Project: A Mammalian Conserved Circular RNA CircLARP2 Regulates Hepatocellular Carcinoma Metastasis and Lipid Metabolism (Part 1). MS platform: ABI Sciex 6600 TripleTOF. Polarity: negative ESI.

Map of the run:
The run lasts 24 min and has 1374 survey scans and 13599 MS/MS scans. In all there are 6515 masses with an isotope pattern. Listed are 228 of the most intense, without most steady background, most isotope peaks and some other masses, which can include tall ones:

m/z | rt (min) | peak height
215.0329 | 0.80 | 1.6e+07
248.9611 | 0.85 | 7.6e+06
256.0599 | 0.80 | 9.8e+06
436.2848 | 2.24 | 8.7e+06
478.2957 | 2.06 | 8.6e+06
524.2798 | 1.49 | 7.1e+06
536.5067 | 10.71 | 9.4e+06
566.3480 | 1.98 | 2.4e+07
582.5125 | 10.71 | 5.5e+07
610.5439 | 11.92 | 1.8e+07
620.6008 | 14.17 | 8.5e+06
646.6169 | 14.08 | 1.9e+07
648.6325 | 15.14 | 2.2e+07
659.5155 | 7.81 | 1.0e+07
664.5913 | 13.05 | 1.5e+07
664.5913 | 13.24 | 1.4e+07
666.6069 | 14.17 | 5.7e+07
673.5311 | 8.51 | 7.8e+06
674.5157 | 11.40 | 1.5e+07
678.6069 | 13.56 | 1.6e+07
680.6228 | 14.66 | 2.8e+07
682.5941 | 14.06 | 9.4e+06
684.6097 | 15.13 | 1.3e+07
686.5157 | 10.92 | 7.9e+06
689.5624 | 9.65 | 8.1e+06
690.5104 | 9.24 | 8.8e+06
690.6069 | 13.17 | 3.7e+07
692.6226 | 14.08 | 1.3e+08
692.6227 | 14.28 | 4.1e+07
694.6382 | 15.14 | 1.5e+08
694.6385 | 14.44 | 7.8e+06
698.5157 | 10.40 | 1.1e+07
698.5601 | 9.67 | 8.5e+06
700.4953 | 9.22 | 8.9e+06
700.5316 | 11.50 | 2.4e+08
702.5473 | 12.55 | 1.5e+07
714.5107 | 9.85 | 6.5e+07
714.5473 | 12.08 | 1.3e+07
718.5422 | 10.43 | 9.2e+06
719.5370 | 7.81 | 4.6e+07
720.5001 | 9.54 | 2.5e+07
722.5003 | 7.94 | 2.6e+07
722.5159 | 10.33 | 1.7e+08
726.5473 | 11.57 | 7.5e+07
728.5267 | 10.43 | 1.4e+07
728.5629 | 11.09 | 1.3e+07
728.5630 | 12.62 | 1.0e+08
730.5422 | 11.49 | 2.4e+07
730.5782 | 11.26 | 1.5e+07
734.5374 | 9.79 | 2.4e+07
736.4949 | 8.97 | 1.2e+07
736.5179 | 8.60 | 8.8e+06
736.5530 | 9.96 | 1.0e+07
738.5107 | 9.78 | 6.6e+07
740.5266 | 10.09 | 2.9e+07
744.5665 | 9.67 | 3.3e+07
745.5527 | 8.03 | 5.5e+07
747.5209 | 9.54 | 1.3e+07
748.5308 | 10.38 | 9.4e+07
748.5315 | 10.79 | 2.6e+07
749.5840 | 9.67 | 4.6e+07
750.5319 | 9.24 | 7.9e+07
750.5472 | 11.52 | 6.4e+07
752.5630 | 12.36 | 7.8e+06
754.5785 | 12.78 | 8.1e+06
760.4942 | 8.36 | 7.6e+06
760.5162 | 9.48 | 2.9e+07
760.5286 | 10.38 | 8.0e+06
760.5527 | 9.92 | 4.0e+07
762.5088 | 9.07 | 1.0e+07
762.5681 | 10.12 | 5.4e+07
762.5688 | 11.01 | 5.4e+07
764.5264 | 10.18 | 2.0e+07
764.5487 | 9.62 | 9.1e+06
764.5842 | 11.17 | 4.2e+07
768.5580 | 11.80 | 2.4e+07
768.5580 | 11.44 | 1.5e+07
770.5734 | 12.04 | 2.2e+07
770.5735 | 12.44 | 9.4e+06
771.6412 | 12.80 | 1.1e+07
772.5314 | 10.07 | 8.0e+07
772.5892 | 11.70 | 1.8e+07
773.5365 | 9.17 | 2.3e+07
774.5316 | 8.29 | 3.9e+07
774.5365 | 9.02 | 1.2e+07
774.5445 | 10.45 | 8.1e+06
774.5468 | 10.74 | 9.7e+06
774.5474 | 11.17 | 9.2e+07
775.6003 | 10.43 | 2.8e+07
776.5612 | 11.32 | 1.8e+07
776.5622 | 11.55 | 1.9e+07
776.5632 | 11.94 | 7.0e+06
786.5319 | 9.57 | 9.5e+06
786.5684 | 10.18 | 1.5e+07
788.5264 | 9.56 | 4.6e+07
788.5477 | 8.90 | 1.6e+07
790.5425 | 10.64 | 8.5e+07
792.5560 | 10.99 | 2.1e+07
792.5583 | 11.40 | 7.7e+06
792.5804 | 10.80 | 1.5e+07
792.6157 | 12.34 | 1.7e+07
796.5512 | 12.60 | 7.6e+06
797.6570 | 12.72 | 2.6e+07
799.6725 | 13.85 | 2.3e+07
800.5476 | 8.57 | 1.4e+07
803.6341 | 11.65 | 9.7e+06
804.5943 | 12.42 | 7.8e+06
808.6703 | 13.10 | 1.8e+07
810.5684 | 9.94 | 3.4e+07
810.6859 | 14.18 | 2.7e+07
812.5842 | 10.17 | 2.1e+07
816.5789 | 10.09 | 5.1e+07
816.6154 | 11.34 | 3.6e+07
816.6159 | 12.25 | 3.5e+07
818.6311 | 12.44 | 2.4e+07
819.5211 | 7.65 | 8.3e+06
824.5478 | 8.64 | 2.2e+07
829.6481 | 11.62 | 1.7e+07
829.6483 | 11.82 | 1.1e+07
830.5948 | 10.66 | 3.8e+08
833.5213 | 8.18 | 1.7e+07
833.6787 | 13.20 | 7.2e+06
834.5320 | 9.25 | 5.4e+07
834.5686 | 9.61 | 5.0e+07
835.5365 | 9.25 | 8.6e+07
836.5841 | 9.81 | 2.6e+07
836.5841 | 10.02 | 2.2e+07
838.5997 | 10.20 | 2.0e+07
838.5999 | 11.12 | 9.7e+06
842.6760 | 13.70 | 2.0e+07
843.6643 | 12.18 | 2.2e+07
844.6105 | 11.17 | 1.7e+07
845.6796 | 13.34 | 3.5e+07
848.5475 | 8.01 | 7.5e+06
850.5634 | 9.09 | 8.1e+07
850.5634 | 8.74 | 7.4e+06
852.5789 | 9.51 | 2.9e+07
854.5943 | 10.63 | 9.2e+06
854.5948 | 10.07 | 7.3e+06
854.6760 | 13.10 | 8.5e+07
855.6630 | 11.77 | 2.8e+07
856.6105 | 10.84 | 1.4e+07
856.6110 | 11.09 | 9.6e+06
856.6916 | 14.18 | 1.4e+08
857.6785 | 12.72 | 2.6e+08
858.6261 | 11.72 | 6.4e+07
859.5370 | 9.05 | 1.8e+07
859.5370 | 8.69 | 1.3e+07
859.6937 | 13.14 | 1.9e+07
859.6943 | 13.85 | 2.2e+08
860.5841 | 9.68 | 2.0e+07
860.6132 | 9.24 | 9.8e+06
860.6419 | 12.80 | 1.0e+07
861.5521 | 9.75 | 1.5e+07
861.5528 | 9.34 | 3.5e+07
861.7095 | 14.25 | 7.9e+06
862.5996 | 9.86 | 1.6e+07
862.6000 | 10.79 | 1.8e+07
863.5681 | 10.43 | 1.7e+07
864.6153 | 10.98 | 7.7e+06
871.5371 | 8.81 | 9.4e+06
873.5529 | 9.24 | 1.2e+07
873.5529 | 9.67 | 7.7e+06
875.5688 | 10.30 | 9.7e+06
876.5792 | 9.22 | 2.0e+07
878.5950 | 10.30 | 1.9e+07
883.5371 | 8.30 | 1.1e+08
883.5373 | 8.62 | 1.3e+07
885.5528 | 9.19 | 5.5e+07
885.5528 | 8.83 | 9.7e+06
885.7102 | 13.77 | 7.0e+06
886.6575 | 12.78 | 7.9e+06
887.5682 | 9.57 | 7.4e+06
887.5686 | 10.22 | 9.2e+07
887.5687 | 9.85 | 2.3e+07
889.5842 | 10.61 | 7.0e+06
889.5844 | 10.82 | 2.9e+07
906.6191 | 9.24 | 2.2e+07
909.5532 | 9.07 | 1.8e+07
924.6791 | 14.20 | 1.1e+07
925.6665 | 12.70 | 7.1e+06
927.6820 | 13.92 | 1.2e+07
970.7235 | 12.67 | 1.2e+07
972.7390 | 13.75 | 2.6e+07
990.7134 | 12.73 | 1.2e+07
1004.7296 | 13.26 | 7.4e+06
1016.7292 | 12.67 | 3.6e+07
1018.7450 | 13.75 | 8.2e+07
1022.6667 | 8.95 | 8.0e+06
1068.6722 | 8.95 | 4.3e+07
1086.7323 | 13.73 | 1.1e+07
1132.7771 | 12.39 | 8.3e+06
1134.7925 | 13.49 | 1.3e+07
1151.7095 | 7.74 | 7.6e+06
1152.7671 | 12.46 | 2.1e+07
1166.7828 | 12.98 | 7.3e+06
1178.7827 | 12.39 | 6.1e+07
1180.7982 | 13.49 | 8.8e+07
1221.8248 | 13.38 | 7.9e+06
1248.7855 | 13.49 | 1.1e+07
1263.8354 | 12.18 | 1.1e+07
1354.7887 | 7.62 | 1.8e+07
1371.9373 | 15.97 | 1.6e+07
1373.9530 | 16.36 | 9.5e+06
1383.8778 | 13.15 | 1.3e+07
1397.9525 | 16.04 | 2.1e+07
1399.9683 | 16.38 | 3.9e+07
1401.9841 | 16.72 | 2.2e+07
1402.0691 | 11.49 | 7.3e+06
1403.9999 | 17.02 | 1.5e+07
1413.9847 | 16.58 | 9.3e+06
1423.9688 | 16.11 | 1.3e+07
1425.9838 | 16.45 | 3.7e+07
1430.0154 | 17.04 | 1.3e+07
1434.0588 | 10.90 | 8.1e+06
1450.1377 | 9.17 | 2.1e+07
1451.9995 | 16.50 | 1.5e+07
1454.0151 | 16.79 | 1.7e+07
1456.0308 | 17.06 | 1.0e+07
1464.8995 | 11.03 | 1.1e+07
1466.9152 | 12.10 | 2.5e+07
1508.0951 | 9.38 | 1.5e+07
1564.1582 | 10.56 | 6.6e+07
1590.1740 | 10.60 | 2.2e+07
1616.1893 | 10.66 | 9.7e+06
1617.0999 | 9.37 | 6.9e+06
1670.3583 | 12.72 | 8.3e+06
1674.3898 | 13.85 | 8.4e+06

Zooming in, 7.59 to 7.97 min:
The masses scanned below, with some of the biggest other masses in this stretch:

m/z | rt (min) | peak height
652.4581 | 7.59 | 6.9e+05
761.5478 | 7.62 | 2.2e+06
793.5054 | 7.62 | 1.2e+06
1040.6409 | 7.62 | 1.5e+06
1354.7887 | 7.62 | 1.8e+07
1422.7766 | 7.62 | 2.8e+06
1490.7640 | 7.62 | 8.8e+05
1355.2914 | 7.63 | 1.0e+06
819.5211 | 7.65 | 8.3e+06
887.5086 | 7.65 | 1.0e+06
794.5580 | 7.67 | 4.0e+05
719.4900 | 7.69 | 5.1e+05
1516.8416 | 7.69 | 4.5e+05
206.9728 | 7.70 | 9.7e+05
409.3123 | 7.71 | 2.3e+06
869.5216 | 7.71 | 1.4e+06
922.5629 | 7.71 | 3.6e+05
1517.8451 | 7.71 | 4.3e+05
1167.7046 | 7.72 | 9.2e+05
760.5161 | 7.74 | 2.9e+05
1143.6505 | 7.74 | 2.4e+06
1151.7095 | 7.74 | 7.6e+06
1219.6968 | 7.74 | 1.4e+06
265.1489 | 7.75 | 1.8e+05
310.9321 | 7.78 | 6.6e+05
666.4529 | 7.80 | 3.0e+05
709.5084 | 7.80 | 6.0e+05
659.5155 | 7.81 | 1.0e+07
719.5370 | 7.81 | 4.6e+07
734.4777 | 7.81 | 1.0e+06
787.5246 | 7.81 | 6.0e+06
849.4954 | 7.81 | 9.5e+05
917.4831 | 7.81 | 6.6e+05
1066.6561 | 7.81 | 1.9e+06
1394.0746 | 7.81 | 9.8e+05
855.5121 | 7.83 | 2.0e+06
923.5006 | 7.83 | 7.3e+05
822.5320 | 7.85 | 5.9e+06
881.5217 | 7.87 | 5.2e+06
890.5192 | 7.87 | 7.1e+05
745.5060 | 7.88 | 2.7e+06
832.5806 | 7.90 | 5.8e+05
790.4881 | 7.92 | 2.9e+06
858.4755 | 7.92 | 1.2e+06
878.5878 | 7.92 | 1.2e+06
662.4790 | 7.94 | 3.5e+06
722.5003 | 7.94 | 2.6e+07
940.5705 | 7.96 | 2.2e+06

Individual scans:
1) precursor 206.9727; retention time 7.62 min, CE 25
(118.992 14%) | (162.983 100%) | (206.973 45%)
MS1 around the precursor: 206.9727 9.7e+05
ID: Reads as inorganic or metal-containing ion.

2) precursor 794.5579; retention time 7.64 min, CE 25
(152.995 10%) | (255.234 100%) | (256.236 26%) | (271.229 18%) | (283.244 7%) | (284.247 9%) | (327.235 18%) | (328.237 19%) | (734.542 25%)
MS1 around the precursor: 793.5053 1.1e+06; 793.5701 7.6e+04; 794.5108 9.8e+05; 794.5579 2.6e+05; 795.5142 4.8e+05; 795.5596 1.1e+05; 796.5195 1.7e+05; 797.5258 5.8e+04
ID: Tentatively the lipid PC 32:0;O (C40H80NO9P, [M+HCOO]-). The spectrum may be mixed.
Assigned peaks: m/z 255.234 C16H31O2-; m/z 271.229 C16H31O3-; m/z 283.244 C21H31-

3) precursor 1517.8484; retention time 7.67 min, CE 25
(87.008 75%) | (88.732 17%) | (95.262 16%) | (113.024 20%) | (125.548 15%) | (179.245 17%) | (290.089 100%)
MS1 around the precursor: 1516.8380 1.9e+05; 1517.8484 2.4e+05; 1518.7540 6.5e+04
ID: Best ion formula, uncertain: C71H126N3O31-. The selected precursor is its M+1 isotope peak.

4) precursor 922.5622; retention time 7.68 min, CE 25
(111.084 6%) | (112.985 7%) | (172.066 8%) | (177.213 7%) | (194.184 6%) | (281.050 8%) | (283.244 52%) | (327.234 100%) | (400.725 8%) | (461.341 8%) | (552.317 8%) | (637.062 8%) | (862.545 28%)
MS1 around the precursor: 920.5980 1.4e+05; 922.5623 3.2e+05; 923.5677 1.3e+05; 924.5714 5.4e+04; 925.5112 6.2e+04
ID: phosphatidylcholine; PC 22:6_22:6; C52H80NO8P; [M+HCOO]-.
Assigned peaks: m/z 283.244 C21H31-; m/z 327.234 C22H31O2-; m/z 461.341 C25H50O5P-

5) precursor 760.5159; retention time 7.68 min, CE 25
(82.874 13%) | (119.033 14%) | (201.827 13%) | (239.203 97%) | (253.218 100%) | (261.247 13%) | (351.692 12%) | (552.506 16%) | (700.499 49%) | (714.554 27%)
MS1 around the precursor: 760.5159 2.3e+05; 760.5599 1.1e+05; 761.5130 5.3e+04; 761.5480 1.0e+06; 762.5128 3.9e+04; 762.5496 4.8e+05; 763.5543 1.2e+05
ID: Ion C40H75NO10P-, likely [M+HCOO]- of C39H74NO8P; structure open. Class: Glycerophospholipids.
Assigned peaks: m/z 239.203 C15H27O2-; m/z 253.218 C16H29O2-; m/z 261.247 C18H31N-•

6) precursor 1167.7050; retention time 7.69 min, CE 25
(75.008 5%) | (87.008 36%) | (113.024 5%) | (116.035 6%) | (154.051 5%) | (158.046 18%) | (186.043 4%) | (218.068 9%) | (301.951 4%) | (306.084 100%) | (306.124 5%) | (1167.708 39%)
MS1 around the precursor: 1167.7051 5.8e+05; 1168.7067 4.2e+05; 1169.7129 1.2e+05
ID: Ion C57H103N2O22-, likely [M-H]- of C57H104N2O22; structure open.
Assigned peaks: m/z 75.008 C2H3O3-; m/z 116.035 C4H6NO3-; m/z 154.051 C7H8NO3-; m/z 158.046 C6H8NO4-; m/z 218.068 C8H12NO6-; m/z 306.084 C11H16NO9-; m/z 1167.708 precursor
Possible structures for C57H104N2O22 [M-H]- (probability): CCCCCCCCCCCCCC=CC(O)C(COC1OC(CO)C(OC2OC(CO)C(O)C(OC3(C(=O)O)CC(O)C(NC(=O)CO)C(C(O)C(O)CO)O3)C2O)C(O)C1O)NC(=O)CCCCCCCCCCCCCCC: 0.43; not listed: 0.57

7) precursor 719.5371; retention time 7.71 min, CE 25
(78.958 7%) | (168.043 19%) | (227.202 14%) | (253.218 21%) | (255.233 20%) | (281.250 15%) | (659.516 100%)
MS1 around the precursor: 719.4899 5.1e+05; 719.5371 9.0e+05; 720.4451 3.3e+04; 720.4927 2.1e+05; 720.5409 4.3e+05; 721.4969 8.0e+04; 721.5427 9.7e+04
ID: SM 32:1;O2, C37H75N2O6P, [M+HCOO]-; sphingomyelin by its class-specific fragments.
Assigned peaks: m/z 168.043 C4H11NO4P-; m/z 227.202 C14H27O2-; m/z 253.218 C16H29O2-; m/z 255.233 C16H31O2-; m/z 281.250 C18H33O2-; m/z 659.516 C36H72N2O6P-

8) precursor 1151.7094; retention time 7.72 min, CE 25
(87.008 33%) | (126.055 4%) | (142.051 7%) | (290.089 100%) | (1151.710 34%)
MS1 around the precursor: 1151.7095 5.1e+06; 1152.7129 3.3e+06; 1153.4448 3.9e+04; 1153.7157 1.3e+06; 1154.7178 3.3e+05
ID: Ion C57H103N2O21-, likely [M-H]- of C57H104N2O21; structure open. Class: Sphingolipids.
Assigned peaks: m/z 142.051 C6H8NO3-; m/z 290.089 C11H16NO8-; m/z 1151.710 precursor

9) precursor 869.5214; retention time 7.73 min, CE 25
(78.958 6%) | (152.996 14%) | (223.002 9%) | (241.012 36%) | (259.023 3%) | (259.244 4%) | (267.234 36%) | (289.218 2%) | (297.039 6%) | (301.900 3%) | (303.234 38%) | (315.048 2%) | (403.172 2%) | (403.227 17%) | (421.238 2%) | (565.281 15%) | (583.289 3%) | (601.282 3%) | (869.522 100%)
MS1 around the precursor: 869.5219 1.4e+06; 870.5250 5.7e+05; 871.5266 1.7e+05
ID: PI 17:1_20:4, C46H79O13P, [M-H]-; phosphatidylinositol by its class-specific fragments.
Assigned peaks: m/z 152.996 C3H6O5P-; m/z 223.002 C6H8O7P-; m/z 241.012 C6H10O8P-; m/z 259.023 C6H12O9P-; m/z 259.244 C19H31-; m/z 267.234 C17H31O2-; m/z 289.218 C19H29O2-; m/z 297.039 C9H14O9P-; m/z 303.234 C20H31O2-; m/z 403.172 C29H23O2-; m/z 403.227 C20H36O6P-; m/z 421.238 C20H38O7P-; m/z 565.281 C26H46O11P-; m/z 601.282 C29H46O11P-; m/z 869.522 precursor

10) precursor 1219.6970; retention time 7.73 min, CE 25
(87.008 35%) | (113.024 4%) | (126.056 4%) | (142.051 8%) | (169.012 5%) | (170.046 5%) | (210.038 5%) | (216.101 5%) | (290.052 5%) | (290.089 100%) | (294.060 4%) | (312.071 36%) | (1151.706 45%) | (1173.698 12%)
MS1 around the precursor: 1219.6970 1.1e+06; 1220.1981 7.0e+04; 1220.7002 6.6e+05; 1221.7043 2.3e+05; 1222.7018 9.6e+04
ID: Elutes with scan 8, and together they fit one molecule, C57H104N2O21, as [M-H]- there and [M-H+HCOONa]- here. [M-H+HCOONa]- of C57H104N2O21; a weak lead is GM3 d18:0/16:1, CCCCCCC=CCCCCCCCC(=O)NC(COC1OC(CO)C(OC2OC(CO)C(O)C(OC3(C(=O)O)CC(O)C(NC(C)=O)C(C(O)C(O)CO)O3)C2O)C(O)C1O)C(O)CCCCCCCCCCCCCCC or something close to it. Class: Sphingolipids. This ion alone may not settle the call.
Assigned peaks: m/z 126.056 C6H8NO2-; m/z 142.051 C6H8NO3-; m/z 169.012 C5H6NaO5-; m/z 170.046 C7H8NO4-; m/z 210.038 C7H9NNaO5-; m/z 216.101 C11H15NNaO2-; m/z 290.052 C10H12NO9-; m/z 290.089 C11H16NO8-; m/z 294.060 C11H13NNaO7-; m/z 312.071 C11H15NNaO8-

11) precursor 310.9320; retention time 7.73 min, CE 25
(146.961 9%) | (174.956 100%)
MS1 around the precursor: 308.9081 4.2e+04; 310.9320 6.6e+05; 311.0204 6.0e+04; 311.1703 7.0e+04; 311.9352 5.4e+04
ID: Reads as inorganic or metal-containing ion.

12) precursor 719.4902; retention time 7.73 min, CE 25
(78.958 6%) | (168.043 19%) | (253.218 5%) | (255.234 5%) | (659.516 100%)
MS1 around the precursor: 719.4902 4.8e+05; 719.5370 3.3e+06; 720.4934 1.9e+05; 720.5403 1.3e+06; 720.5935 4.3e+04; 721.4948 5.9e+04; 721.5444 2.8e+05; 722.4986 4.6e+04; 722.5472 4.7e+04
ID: The ion is C38H72O10P-. This scan alone may not settle the call. The spectrum may be mixed.

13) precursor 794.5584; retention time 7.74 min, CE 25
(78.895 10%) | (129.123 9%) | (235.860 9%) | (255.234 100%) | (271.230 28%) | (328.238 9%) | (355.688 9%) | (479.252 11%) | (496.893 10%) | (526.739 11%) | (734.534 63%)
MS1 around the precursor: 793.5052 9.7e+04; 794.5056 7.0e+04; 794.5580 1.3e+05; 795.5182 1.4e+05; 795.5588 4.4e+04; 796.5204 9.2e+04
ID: Tentatively the lipid PC 32:0;O (C40H80NO9P, [M+HCOO]-).
Assigned peaks: m/z 255.234 C16H31O2-; m/z 271.230 C16H31O3-; m/z 734.534 C39H77NO9P-

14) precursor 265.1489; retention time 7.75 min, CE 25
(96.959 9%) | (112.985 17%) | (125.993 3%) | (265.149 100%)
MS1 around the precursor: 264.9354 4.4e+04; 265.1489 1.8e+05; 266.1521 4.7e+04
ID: Best ion formula, uncertain: C12H25O4S-. This scan alone may not settle the call.

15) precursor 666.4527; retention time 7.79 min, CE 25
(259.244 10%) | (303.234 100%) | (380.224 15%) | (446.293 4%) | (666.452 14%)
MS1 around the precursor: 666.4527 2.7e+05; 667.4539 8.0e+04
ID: Ion C37H65NO7P-, likely [M-H]- of C37H66NO7P; structure open. Class: Glycerophospholipids.
Assigned peaks: m/z 259.244 C19H31-; m/z 303.234 C20H31O2-; m/z 666.452 precursor

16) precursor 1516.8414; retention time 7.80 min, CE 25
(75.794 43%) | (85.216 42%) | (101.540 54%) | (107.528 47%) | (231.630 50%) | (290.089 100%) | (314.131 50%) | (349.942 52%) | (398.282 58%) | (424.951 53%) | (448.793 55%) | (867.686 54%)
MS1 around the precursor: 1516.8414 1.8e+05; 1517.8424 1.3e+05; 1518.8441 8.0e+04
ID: Best ion formula, uncertain: C71H126N3O31-. Some main peaks are unassigned, so the spectrum may be mixed.

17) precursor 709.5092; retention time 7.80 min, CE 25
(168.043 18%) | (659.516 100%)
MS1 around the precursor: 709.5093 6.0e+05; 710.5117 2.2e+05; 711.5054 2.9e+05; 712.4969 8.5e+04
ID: Comes out with scan 7, and the two masses fit one molecule, C37H75N2O6P, as [M+HCOO]- there and [M+Cl]- here. So this ion is probably C37H75ClN2O6P-.

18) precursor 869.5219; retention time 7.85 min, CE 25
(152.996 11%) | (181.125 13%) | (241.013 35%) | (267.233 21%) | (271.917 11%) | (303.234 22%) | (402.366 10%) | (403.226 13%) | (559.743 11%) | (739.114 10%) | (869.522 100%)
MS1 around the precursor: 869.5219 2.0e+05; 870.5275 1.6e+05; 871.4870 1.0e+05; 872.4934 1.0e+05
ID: The fragments point to phosphatidylinositol: PI 17:1_20:4, C46H79O13P, [M-H]-.
Assigned peaks: m/z 152.996 C3H6O5P-; m/z 241.013 C6H10O8P-; m/z 267.233 C17H31O2-; m/z 303.234 C20H31O2-; m/z 403.226 C20H36O6P-; m/z 869.522 precursor

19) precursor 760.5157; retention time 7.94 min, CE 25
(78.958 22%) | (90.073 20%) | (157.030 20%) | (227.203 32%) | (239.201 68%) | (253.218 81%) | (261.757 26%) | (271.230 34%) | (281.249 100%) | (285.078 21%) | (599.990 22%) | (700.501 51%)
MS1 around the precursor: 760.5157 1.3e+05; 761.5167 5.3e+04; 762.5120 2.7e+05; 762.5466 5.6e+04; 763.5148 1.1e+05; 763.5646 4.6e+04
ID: Ion C40H75NO10P-, likely [M+HCOO]- of C39H74NO8P; structure open. Class: Glycerophospholipids.
Assigned peaks: m/z 78.958 O3P-; m/z 227.203 C14H27O2-; m/z 253.218 C16H29O2-; m/z 281.249 C18H33O2-; m/z 285.078 C16H13O5-

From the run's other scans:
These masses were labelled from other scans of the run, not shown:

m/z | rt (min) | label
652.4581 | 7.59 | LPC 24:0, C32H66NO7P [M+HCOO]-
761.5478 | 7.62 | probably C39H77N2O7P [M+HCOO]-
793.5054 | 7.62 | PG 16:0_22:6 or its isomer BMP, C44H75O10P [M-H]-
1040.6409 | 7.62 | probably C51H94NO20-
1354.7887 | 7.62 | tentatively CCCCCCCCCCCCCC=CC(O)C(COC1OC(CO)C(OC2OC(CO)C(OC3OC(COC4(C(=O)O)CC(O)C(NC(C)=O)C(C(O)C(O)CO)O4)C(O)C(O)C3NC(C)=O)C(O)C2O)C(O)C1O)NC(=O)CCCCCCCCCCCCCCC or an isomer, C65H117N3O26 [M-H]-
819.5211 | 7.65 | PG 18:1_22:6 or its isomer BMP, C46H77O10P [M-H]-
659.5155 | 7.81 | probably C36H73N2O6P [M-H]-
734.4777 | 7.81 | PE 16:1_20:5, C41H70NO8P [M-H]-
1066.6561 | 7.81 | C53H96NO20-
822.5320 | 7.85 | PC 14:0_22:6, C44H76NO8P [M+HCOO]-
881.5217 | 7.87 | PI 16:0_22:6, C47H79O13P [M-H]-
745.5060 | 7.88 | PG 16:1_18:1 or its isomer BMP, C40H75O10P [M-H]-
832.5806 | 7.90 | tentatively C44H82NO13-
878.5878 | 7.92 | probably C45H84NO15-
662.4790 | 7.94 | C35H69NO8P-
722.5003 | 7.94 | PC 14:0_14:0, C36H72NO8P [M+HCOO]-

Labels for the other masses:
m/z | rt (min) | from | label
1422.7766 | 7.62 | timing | probably [M-H+HCOONa]- of the molecule that gives 1354.7887 (C65H117N3O26)
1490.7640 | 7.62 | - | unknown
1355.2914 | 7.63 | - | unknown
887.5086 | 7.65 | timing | probably [M-H+HCOONa]- of the molecule that gives 819.5211 (PG 18:1_22:6 or its isomer BMP)
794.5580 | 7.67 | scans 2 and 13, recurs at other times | tentatively PC 32:0;O, C40H80NO9P [M+HCOO]- (the spectrum may be mixed) (perhaps background, or a peak's tail)
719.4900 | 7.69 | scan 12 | probably C38H72O10P- (the spectrum may be mixed)
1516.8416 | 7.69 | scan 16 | tentatively C71H126N3O31- (the spectrum may be mixed)
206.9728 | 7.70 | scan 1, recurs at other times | probably an inorganic or metal-containing ion (perhaps background, or a peak's tail)
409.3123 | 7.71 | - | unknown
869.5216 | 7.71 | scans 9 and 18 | PI 17:1_20:4, C46H79O13P [M-H]-
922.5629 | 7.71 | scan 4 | PC 22:6_22:6, C52H80NO8P [M+HCOO]-
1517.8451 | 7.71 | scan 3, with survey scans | probably an isotope peak of 1516.8416
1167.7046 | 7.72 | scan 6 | probably C57H104N2O22 [M-H]-
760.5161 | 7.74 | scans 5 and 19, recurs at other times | probably C39H74NO8P [M+HCOO]- (perhaps background, or a peak's tail)
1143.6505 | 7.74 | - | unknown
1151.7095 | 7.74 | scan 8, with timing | probably [M-H]- of the molecule that gives 1219.6968 (tentatively GM3 d18:0/16:1 or an isomer)
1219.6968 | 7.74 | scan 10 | tentatively GM3 d18:0/16:1 or an isomer, C57H104N2O21 [M-H+HCOONa]-
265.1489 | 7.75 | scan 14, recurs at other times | tentatively C12H25O4S- (perhaps background, or a peak's tail)
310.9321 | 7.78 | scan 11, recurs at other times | probably an inorganic or metal-containing ion (perhaps background, or a peak's tail)
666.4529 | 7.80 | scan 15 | probably C37H66NO7P [M-H]-
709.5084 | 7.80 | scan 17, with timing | probably [M+Cl]- of the molecule that gives 719.5370 (SM 32:1;O2)
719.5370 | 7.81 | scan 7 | SM 32:1;O2, C37H75N2O6P [M+HCOO]-
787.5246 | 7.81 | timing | probably [M+HCOO+HCOONa]- of the molecule that gives 719.5370 (SM 32:1;O2)
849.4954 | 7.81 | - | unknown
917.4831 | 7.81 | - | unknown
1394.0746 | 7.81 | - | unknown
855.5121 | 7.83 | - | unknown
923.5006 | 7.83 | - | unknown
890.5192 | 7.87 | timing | probably [M+HCOO+HCOONa]- of the molecule that gives 822.5320 (PC 14:0_22:6)
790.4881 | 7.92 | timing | probably [M+HCOO+HCOONa]- of the molecule that gives 722.5003 (PC 14:0_14:0)
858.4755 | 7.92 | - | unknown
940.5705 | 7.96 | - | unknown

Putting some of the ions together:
- At 7.62 min, 2 masses probably come from one molecule, tentatively CCCCCCCCCCCCCC=CC(O)C(COC1OC(CO)C(OC2OC(CO)C(OC3OC(COC4(C(=O)O)CC(O)C(NC(C)=O)C(C(O)C(O)CO)O4)C(O)C(O)C3NC(C)=O)C(O)C2O)C(O)C1O)NC(=O)CCCCCCCCCCCCCCC or an isomer (C65H117N3O26): 1354.7887 [M-H]- and 1422.7766 [M-H+HCOONa]-.
- At 7.65 min, 2 masses probably come from one molecule, PG 18:1_22:6 or its isomer BMP (C46H77O10P): 819.5211 [M-H]- and 887.5086 [M-H+HCOONa]-.
- At 7.74 min, 2 masses probably come from one molecule, tentatively GM3 d18:0/16:1 or an isomer (C57H104N2O21): 1219.6968 [M-H+HCOONa]- and 1151.7095 [M-H]-.
- At 7.81 min, 3 masses probably come from one molecule, SM 32:1;O2 (C37H75N2O6P): 719.5370 [M+HCOO]-, 709.5084 [M+Cl]- and 787.5246 [M+HCOO+HCOONa]-.
- At 7.85 min, 2 masses probably come from one molecule, PC 14:0_22:6 (C44H76NO8P): 822.5320 [M+HCOO]- and 890.5192 [M+HCOO+HCOONa]-.
- At 7.94 min, 2 masses probably come from one molecule, PC 14:0_14:0 (C36H72NO8P): 722.5003 [M+HCOO]- and 790.4881 [M+HCOO+HCOONa]-.